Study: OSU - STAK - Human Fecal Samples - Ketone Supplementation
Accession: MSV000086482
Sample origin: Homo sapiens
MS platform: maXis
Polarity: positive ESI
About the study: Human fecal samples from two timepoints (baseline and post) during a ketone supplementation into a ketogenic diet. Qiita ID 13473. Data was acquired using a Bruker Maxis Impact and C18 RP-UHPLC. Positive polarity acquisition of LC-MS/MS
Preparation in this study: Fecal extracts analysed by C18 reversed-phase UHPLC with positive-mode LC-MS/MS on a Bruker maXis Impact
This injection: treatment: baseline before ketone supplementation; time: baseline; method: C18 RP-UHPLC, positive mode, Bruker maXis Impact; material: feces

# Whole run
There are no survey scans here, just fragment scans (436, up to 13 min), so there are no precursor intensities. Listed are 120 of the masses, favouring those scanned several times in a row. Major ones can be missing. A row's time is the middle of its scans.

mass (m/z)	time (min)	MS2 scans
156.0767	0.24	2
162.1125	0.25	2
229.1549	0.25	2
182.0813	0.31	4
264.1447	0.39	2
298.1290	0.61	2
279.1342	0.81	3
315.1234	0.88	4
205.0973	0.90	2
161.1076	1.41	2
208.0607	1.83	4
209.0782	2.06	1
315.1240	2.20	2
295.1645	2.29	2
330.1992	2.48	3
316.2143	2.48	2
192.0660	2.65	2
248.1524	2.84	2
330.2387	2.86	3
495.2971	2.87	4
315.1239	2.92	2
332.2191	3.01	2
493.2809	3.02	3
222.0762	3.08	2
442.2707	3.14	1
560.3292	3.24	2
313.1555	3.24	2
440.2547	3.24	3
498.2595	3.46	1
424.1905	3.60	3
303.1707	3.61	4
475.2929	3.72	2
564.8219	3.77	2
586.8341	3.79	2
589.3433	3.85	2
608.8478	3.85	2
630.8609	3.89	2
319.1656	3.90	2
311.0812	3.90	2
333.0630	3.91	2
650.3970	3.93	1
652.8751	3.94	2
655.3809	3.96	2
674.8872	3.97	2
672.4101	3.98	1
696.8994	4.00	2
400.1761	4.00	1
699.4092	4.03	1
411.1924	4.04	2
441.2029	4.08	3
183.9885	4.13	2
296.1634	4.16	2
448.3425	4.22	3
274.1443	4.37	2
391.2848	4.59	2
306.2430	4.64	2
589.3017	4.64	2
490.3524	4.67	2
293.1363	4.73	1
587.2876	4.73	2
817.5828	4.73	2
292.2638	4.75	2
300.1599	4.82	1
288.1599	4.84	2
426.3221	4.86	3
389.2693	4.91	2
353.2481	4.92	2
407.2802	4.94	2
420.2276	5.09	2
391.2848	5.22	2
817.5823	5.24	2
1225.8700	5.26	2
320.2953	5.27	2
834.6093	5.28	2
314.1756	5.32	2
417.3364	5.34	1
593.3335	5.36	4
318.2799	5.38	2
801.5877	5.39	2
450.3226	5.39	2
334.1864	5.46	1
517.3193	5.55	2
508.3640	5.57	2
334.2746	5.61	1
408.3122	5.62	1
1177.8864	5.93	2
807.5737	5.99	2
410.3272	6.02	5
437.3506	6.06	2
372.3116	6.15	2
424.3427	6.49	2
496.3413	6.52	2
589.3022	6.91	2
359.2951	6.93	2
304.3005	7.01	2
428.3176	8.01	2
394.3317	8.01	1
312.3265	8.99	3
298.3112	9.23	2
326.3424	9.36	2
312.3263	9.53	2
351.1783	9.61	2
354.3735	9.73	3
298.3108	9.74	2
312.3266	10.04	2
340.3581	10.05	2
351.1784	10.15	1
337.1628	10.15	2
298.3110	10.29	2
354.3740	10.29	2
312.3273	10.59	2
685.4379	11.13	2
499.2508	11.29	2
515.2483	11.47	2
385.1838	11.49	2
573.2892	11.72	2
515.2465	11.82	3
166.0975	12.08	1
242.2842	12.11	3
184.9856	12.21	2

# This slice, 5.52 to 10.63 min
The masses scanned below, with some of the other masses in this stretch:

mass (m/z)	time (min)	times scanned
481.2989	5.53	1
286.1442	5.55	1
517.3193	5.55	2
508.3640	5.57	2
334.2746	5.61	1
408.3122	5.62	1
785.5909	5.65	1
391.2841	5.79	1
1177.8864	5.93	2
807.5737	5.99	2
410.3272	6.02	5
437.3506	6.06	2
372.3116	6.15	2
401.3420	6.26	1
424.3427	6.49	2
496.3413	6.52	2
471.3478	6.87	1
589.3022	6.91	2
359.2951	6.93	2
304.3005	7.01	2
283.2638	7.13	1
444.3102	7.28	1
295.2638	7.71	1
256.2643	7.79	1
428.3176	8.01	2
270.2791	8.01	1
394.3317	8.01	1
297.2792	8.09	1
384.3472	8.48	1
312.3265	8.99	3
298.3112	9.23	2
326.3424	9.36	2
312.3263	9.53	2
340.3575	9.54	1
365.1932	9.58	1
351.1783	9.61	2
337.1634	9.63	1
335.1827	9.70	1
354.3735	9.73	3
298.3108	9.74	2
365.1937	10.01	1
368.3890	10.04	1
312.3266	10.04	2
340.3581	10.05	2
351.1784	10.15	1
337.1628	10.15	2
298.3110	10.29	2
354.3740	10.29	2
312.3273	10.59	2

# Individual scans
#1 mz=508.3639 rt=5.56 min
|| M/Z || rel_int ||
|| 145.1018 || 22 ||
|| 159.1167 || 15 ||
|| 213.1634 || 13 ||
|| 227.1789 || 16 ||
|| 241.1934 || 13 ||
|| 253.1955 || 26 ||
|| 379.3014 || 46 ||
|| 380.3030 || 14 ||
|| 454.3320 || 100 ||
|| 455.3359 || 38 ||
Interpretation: Ion C29H50NO6+, likely [M+H]+ of C29H49NO6; structure open. Likely class: Steroids and steroid derivatives.
Annotated peaks: 145.1018 = C11H13+; 159.1167 = C12H15+; 213.1634 = C16H21+; 227.1789 = C17H23+; 241.1934 = C18H25+; 253.1955 = C19H25+; 454.3320 = C29H44NO3+ loss of 3 H2O
Possible structures for C29H49NO6 [M+H]+ (probability): CC(CCCC(C)C1CCC2C3C(O)CC4CC(O)CCC4(C)C3CC(O)C12C)C(=O)NCC(=O)O (in silico): 0.16; other: 0.84

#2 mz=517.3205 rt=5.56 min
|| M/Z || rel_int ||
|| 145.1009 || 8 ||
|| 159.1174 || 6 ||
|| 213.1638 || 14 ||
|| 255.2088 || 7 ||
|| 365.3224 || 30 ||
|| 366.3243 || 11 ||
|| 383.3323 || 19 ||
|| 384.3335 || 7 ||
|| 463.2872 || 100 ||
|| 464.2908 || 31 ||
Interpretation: Ion C27H49O7S+, likely [M+H]+ of C27H48O7S; structure open. Likely class: Steroids and steroid derivatives.
Annotated peaks: 145.1009 = C11H13+; 159.1174 = C12H15+; 213.1638 = C16H21+; 365.3224 = C24H45S+; 383.3323 = C24H47OS+; 463.2872 = C27H43O4S+ loss of 3 H2O
Possible structures for C27H48O7S [M+H]+ (probability): CC(CCCC(C)C1CCC2C3C(O)CC4CC(O)CCC4(C)C3CC(O)C12C)COS(=O)(=O)O (in silico): 0.13; other: 0.87

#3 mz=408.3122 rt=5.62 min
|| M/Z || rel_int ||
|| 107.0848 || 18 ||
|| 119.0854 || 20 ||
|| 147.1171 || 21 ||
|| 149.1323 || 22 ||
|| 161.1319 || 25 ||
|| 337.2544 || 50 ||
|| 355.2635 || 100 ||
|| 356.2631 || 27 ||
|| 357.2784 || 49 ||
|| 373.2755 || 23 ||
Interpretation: [M+NH4]+ of C24H38O4; a weak lead is 7alpha-hydroxy-3-oxo-5beta-cholan-24-oate, CC(CCC(=O)O)C1CCC2C3C(O)CC4CC(=O)CCC4(C)C3CCC12C or something close to it. Likely class: Steroids and steroid derivatives.
Annotated peaks: 107.0848 = C8H11+; 119.0854 = C9H11+; 147.1171 = C11H15+; 149.1323 = C11H17+; 161.1319 = C12H17+; 355.2635 = C24H35O2+ loss of 2 H2O + NH3; 373.2755 = C24H37O3+ loss of H2O + NH3
Possible structures for C24H38O4 [M+NH4]+ (probability): 7alpha-hydroxy-3-oxo-5beta-cholan-24-oate, CC(CCC(=O)O)C1CCC2C3C(O)CC4CC(=O)CCC4(C)C3CCC12C: 0.40; 12alpha-hydroxy-3-oxo-5beta-cholan-24-oate, CC(CCC(=O)O)C1CCC2C3CCC4CC(=O)CCC4(C)C3CC(O)C12C: 0.24; 3beta-Hydroxy-11-oxo-5beta-cholan-24-oic Acid, CC(CCC(=O)O)C1CCC2C3CCC4CC(O)CCC4(C)C3C(=O)CC12C: 0.06; CC(CCC(=O)O)C1CCC2C3CC(=O)C4CC(O)CCC4(C)C3CCC12C: 0.05; other: 0.25

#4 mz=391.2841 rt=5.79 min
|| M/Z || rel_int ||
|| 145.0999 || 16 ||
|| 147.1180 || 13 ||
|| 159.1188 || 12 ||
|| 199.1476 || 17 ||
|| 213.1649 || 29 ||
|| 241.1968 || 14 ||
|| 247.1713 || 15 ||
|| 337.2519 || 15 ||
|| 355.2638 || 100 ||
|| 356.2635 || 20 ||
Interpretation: Likely 12-Ketolithocholic acid, CC(CCC(=O)O)C1CCC2C3CCC4CC(O)CCC4(C)C3CC(=O)C12C or a close isomer (C24H38O4, [M+H]+). Likely class: Steroids and steroid derivatives. A better scan would help confirm this.
Annotated peaks: 199.1476 = C15H19+; 337.2519 = C24H33O+ loss of 3 H2O; 355.2638 = C24H35O2+ loss of 2 H2O
Possible structures for C24H38O4 [M+H]+ (probability): 12-Ketolithocholic acid, CC(CCC(=O)O)C1CCC2C3CCC4CC(O)CCC4(C)C3CC(=O)C12C: 0.46; 7beta-Hydroxy-12-oxo-5beta-cholan-24-oic Acid, CC(CCC(=O)O)C1CCC2C3C(O)CC4CCCCC4(C)C3CC(=O)C12C: 0.04; other: 0.50

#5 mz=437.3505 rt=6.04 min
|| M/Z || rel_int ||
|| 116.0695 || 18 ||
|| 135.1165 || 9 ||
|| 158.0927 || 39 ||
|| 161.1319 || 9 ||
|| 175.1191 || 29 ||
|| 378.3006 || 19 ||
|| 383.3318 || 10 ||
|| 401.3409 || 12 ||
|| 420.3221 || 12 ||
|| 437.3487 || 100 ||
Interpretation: Probably FA 18:2 amide of arginine, C24H44N4O3, as [M+H]+.
Annotated peaks: 116.0695 = C5H10NO2+; 135.1165 = C10H15+; 158.0927 = C6H12N3O2+; 161.1319 = C12H17+; 175.1191 = C6H15N4O2+; 378.3006 = C23H40NO3+ loss of CH5N3; 420.3221 = C24H42N3O3+ loss of NH3; 437.3487 = C24H45N4O3+ (precursor)

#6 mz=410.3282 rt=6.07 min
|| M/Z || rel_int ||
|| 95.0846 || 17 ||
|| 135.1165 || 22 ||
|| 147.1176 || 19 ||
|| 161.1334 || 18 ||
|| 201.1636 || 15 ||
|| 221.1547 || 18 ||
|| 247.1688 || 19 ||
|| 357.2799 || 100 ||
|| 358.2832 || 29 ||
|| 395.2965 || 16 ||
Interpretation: Likely Deoxycholic acid, CC(CCC(=O)O)C1CCC2C3CCC4CC(O)CCC4(C)C3CC(O)C12C or a close isomer (C24H40O4, [M+NH4]+). Likely class: Steroids and steroid derivatives.
Annotated peaks: 95.0846 = C7H11+; 135.1165 = C10H15+; 201.1636 = C15H21+; 357.2799 = C24H37O2+ loss of 2 H2O + NH3
Possible structures for C24H40O4 [M+NH4]+ (probability): Deoxycholic acid, CC(CCC(=O)O)C1CCC2C3CCC4CC(O)CCC4(C)C3CC(O)C12C: 0.40; Hyodeoxycholic acid, CC(CCC(=O)O)C1CCC2C3CC(O)C4CC(O)CCC4(C)C3CCC12C: 0.08; ChenoDeoxyCholic acid, CC(CCC(=O)O)C1CCC2C3C(O)CC4CC(O)CCC4(C)C3CCC12C: 0.08; CC(CCC(=O)O)C1CCC2C3CCC4CC(O)CCC4(C)C3C(O)CC12C: 0.04; 11beta,12beta-Dihydroxy-5beta-cholan-24-oic Acid, CC(CCC(=O)O)C1CCC2C3CCC4CCCCC4(C)C3C(O)C(O)C12C: 0.04; other: 0.36

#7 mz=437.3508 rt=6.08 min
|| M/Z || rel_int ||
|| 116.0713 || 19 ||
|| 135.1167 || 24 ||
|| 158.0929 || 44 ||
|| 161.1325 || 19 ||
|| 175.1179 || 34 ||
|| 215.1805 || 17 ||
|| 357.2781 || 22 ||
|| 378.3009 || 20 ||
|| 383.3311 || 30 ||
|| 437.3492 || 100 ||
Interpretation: Tentative composition C24H45N4O3+.
Annotated peaks: 116.0713 = C5H10NO2+; 135.1167 = C10H15+; 158.0929 = C6H12N3O2+; 161.1325 = C12H17+; 175.1179 = C6H15N4O2+; 378.3009 = C23H40NO3+ loss of CH5N3; 437.3492 = C24H45N4O3+ (precursor)

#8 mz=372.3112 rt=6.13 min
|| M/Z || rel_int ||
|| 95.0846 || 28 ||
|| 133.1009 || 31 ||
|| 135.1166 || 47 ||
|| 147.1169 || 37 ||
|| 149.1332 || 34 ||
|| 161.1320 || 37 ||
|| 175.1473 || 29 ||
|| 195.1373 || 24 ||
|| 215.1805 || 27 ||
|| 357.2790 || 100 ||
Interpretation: By mass alone: 161.1320 C12H17+, 149.1332 C11H17+, 147.1169 C11H15+, 135.1166 C10H15+, 133.1009 C10H13+, 95.0846 C7H11+.

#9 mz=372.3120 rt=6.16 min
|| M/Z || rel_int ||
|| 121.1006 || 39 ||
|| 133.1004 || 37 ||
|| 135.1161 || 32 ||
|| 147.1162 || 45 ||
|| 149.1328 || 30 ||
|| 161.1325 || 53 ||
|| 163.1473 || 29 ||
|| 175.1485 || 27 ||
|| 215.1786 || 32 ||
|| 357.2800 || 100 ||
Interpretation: By mass alone: 163.1473 C12H19+, 161.1325 C12H17+, 149.1328 C11H17+, 147.1162 C11H15+, 135.1161 C10H15+, 133.1004 C10H13+, 121.1006 C9H13+.

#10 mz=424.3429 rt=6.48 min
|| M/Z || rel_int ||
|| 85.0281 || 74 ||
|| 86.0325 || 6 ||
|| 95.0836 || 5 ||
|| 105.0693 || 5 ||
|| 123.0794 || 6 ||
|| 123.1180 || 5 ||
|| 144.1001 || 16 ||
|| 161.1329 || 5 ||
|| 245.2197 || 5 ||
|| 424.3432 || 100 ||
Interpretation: Candidate ion formulas, none certain: C25H46NO4+, score 0.66. Assuming C25H46NO4+: peaks explained: 161.1329 C12H17+, 123.0794 C8H11O+, 105.0693 C8H9+, 85.0281 C4H5O2+.

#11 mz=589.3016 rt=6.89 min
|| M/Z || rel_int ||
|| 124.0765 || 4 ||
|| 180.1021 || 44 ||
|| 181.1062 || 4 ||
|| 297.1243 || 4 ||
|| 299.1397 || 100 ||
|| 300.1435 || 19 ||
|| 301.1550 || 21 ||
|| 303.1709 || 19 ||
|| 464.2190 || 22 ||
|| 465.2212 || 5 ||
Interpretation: [M+H]+ of C33H40N4O6; a weak lead is C=CC1=C(C)C(Cc2[nH]c(Cc3[nH]c(C=C4NC(=O)C(C)=C4CC)c(C)c3CCC(=O)O)c(CCC(=O)O)c2C)NC1=O or something close to it. Likely class: Tetrapyrroles and derivatives.
Annotated peaks: 180.1021 = C10H14NO2+; 299.1397 = C17H19N2O3+; 301.1550 = C17H21N2O3+; 303.1709 = C17H23N2O3+

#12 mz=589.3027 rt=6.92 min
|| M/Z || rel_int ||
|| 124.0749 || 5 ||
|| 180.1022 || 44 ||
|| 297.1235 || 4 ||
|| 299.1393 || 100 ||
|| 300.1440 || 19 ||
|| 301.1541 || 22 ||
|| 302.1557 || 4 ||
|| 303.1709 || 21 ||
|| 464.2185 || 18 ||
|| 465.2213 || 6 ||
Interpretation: [M+H]+ of C33H40N4O6; a weak lead is C=CC1=C(C)C(Cc2[nH]c(Cc3[nH]c(C=C4NC(=O)C(C)=C4CC)c(C)c3CCC(=O)O)c(CCC(=O)O)c2C)NC1=O or something close to it. Likely class: Tetrapyrroles and derivatives.
Annotated peaks: 124.0749 = C7H10NO+; 180.1022 = C10H14NO2+; 297.1235 = C17H17N2O3+; 299.1393 = C17H19N2O3+; 301.1541 = C17H21N2O3+; 303.1709 = C17H23N2O3+; 464.2185 = C26H30N3O5+

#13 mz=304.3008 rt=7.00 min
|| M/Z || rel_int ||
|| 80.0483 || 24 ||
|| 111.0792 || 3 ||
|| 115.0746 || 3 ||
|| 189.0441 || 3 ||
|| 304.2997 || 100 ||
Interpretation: Tentative composition C21H38N+.

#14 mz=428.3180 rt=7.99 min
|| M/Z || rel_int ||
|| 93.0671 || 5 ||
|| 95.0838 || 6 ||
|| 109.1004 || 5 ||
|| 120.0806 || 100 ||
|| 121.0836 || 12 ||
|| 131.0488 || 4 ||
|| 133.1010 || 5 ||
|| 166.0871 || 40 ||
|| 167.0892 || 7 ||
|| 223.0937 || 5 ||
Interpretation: Ion C27H42NO3+, likely [M+H]+ of C27H41NO3; structure open. A better scan would help confirm this.
Annotated peaks: 109.1004 = C8H13+; 120.0806 = C8H10N+; 131.0488 = C9H7O+; 133.1010 = C10H13+

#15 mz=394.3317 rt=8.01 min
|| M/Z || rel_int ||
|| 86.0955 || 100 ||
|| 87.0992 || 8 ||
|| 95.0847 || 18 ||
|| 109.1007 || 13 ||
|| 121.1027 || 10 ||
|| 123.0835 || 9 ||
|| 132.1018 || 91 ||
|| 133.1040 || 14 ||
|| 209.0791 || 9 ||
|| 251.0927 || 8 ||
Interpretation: Tentatively the lipid FA 18:2 amide of leucine (C24H43NO3, [M+H]+).
Annotated peaks: 86.0955 = C5H12N+; 95.0847 = C7H11+; 109.1007 = C8H13+; 132.1018 = C6H14NO2+

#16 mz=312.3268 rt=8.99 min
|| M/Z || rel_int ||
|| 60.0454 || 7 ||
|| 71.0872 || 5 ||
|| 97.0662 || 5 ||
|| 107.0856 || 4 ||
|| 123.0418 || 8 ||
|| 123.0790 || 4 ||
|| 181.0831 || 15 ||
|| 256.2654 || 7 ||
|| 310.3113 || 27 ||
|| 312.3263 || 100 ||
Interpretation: Ion C20H42NO+, likely [M+H]+ of C20H41NO; structure open.

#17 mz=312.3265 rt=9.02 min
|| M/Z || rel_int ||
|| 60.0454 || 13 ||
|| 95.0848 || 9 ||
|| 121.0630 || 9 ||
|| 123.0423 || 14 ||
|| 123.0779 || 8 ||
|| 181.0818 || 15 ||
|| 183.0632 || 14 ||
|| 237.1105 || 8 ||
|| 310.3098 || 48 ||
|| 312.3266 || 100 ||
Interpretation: Tentative composition C20H42NO+. A better scan would help confirm this.

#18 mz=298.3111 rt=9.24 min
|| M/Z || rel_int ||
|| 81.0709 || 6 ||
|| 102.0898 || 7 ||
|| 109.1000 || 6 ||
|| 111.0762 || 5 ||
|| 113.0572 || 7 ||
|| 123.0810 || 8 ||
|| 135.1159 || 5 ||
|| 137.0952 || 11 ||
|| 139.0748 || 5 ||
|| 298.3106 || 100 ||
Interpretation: Tentative composition C19H40NO+.

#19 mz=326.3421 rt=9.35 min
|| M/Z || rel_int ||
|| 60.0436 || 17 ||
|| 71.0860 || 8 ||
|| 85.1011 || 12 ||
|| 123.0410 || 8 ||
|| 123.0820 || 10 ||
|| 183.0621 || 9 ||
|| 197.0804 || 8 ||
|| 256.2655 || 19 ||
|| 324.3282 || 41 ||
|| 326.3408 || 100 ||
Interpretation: Tentative composition C21H44NO+.

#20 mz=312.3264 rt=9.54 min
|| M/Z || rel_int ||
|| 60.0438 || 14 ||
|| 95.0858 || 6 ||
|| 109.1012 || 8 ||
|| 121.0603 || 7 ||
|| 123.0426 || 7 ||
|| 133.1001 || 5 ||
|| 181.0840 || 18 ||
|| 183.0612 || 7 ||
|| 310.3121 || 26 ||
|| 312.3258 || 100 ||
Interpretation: Tentative composition C20H42NO+. A better scan would help confirm this.

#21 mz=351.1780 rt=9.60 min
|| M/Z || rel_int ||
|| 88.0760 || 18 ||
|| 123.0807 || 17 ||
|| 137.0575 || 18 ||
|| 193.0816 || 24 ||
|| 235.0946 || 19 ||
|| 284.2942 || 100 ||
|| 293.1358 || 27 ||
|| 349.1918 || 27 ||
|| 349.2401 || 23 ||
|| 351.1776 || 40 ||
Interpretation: Tentative composition C17H28NaO6+. A better scan would help confirm this.

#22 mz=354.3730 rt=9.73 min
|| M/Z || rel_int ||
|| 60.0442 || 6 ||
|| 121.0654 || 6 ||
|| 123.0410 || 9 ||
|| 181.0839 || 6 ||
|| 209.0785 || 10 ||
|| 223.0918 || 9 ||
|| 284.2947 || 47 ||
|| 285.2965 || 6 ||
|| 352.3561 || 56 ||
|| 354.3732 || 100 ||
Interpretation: Tentative composition C23H48NO+.

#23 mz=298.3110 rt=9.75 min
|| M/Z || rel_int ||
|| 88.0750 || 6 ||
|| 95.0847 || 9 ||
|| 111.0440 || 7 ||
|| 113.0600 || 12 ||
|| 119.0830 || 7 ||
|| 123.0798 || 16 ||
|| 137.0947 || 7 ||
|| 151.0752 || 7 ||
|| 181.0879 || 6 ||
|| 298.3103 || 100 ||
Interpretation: Ion C19H40NO+, likely [M+H]+ of C19H39NO; structure open.

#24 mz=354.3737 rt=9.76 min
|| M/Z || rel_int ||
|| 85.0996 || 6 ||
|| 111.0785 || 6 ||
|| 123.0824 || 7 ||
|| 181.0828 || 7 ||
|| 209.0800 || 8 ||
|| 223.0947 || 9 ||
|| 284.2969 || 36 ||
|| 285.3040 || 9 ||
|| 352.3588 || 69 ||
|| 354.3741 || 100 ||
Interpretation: Tentative composition C23H48NO+. A better scan would help confirm this.

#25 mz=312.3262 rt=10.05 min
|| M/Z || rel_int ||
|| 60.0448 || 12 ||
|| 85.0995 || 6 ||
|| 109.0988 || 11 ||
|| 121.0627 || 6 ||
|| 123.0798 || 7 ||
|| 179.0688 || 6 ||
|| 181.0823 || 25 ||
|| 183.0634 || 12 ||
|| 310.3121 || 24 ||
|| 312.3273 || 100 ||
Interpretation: Tentative composition C20H42NO+. A better scan would help confirm this.

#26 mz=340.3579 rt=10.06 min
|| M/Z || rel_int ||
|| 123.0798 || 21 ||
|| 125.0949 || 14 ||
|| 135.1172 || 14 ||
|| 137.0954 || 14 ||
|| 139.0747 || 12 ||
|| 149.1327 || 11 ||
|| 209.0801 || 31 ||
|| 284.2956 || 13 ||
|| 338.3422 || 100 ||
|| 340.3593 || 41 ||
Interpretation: Tentative composition C22H46NO+.

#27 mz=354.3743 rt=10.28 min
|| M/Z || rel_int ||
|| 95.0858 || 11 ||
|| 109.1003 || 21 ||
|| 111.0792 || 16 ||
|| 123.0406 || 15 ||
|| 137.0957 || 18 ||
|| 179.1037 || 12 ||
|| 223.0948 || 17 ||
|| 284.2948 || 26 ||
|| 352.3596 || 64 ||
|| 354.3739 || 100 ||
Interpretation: Tentative composition C23H48NO+. A better scan would help confirm this.

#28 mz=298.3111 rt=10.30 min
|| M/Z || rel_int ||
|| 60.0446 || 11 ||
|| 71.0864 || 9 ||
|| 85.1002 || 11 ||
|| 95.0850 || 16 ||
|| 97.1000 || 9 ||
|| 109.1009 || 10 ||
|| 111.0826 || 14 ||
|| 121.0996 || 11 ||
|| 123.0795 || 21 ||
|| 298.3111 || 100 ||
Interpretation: Tentative composition C19H40NO+.

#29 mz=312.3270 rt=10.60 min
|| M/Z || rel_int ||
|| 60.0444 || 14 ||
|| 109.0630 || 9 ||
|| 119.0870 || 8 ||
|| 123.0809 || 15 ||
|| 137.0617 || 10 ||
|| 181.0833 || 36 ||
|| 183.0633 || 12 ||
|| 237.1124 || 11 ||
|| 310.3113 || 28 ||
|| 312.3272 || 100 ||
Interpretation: Tentative composition C20H42NO+. A better scan would help confirm this.

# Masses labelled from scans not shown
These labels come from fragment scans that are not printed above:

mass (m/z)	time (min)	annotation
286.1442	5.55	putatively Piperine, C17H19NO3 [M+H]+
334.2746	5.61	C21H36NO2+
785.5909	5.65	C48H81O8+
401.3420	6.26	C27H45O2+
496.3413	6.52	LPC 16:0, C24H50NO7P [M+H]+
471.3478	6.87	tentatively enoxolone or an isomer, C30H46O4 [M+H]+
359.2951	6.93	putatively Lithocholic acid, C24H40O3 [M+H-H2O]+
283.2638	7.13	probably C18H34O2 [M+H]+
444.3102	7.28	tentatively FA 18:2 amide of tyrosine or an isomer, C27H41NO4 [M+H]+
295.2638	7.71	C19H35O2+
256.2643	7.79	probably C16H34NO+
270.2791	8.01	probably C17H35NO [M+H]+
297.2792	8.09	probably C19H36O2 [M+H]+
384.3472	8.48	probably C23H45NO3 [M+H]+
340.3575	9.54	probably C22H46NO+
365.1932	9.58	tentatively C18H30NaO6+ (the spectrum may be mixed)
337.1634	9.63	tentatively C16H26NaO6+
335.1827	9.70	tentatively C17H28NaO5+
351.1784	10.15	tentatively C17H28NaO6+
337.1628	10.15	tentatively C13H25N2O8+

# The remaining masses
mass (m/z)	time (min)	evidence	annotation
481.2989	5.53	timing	probably [M+H-2H2O]+ of the molecule that gives 517.3193 (C27H48O7S)
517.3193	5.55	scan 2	probably C27H48O7S [M+H]+
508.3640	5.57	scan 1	probably C29H49NO6 [M+H]+
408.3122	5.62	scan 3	tentatively 7alpha-hydroxy-3-oxo-5beta-cholan-24-oate or an isomer, C24H38O4 [M+NH4]+
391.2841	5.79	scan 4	likely 12-Ketolithocholic acid or an isomer, C24H38O4 [M+H]+
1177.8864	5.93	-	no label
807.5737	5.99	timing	probably [2M+Na]+ of the molecule that gives 410.3272 (likely Deoxycholic acid or an isomer)
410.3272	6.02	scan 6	likely Deoxycholic acid or an isomer, C24H40O4 [M+NH4]+
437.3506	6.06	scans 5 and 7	likely FA 18:2 amide of arginine, C24H44N4O3 [M+H]+
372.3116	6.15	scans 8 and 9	no label
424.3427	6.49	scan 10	no label
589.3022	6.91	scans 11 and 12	tentatively C=CC1=C(C)C(Cc2[nH]c(Cc3[nH]c(C=C4NC(=O)C(C)=C4CC)c(C)c3CCC(=O)O)c(CCC(=O)O)c2C)NC1=O or an isomer, C33H40N4O6 [M+H]+
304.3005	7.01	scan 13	tentatively C21H38N+
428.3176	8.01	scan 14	probably C27H41NO3 [M+H]+
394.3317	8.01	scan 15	tentatively FA 18:2 amide of leucine, C24H43NO3 [M+H]+
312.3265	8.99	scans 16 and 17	probably C20H41NO [M+H]+
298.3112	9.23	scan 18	tentatively C19H40NO+
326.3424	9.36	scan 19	tentatively C21H44NO+
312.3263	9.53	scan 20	tentatively C20H42NO+
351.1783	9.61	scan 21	tentatively C17H28NaO6+
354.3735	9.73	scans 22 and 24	tentatively C23H48NO+
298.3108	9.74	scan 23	probably C19H39NO [M+H]+
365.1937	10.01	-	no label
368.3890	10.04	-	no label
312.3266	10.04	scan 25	tentatively C20H42NO+
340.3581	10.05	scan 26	tentatively C22H46NO+
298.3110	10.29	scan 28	tentatively C19H40NO+
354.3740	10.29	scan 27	tentatively C23H48NO+
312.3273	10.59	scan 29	tentatively C20H42NO+

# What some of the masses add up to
- At 5.55 min, 2 masses probably come from one molecule, C27H48O7S: 517.3193 [M+H]+ and 481.2989 [M+H-2H2O]+.
- At 6.02 min, 2 masses probably come from one molecule, likely Deoxycholic acid or an isomer (C24H40O4): 410.3272 [M+NH4]+ and 807.5737 [2M+Na]+.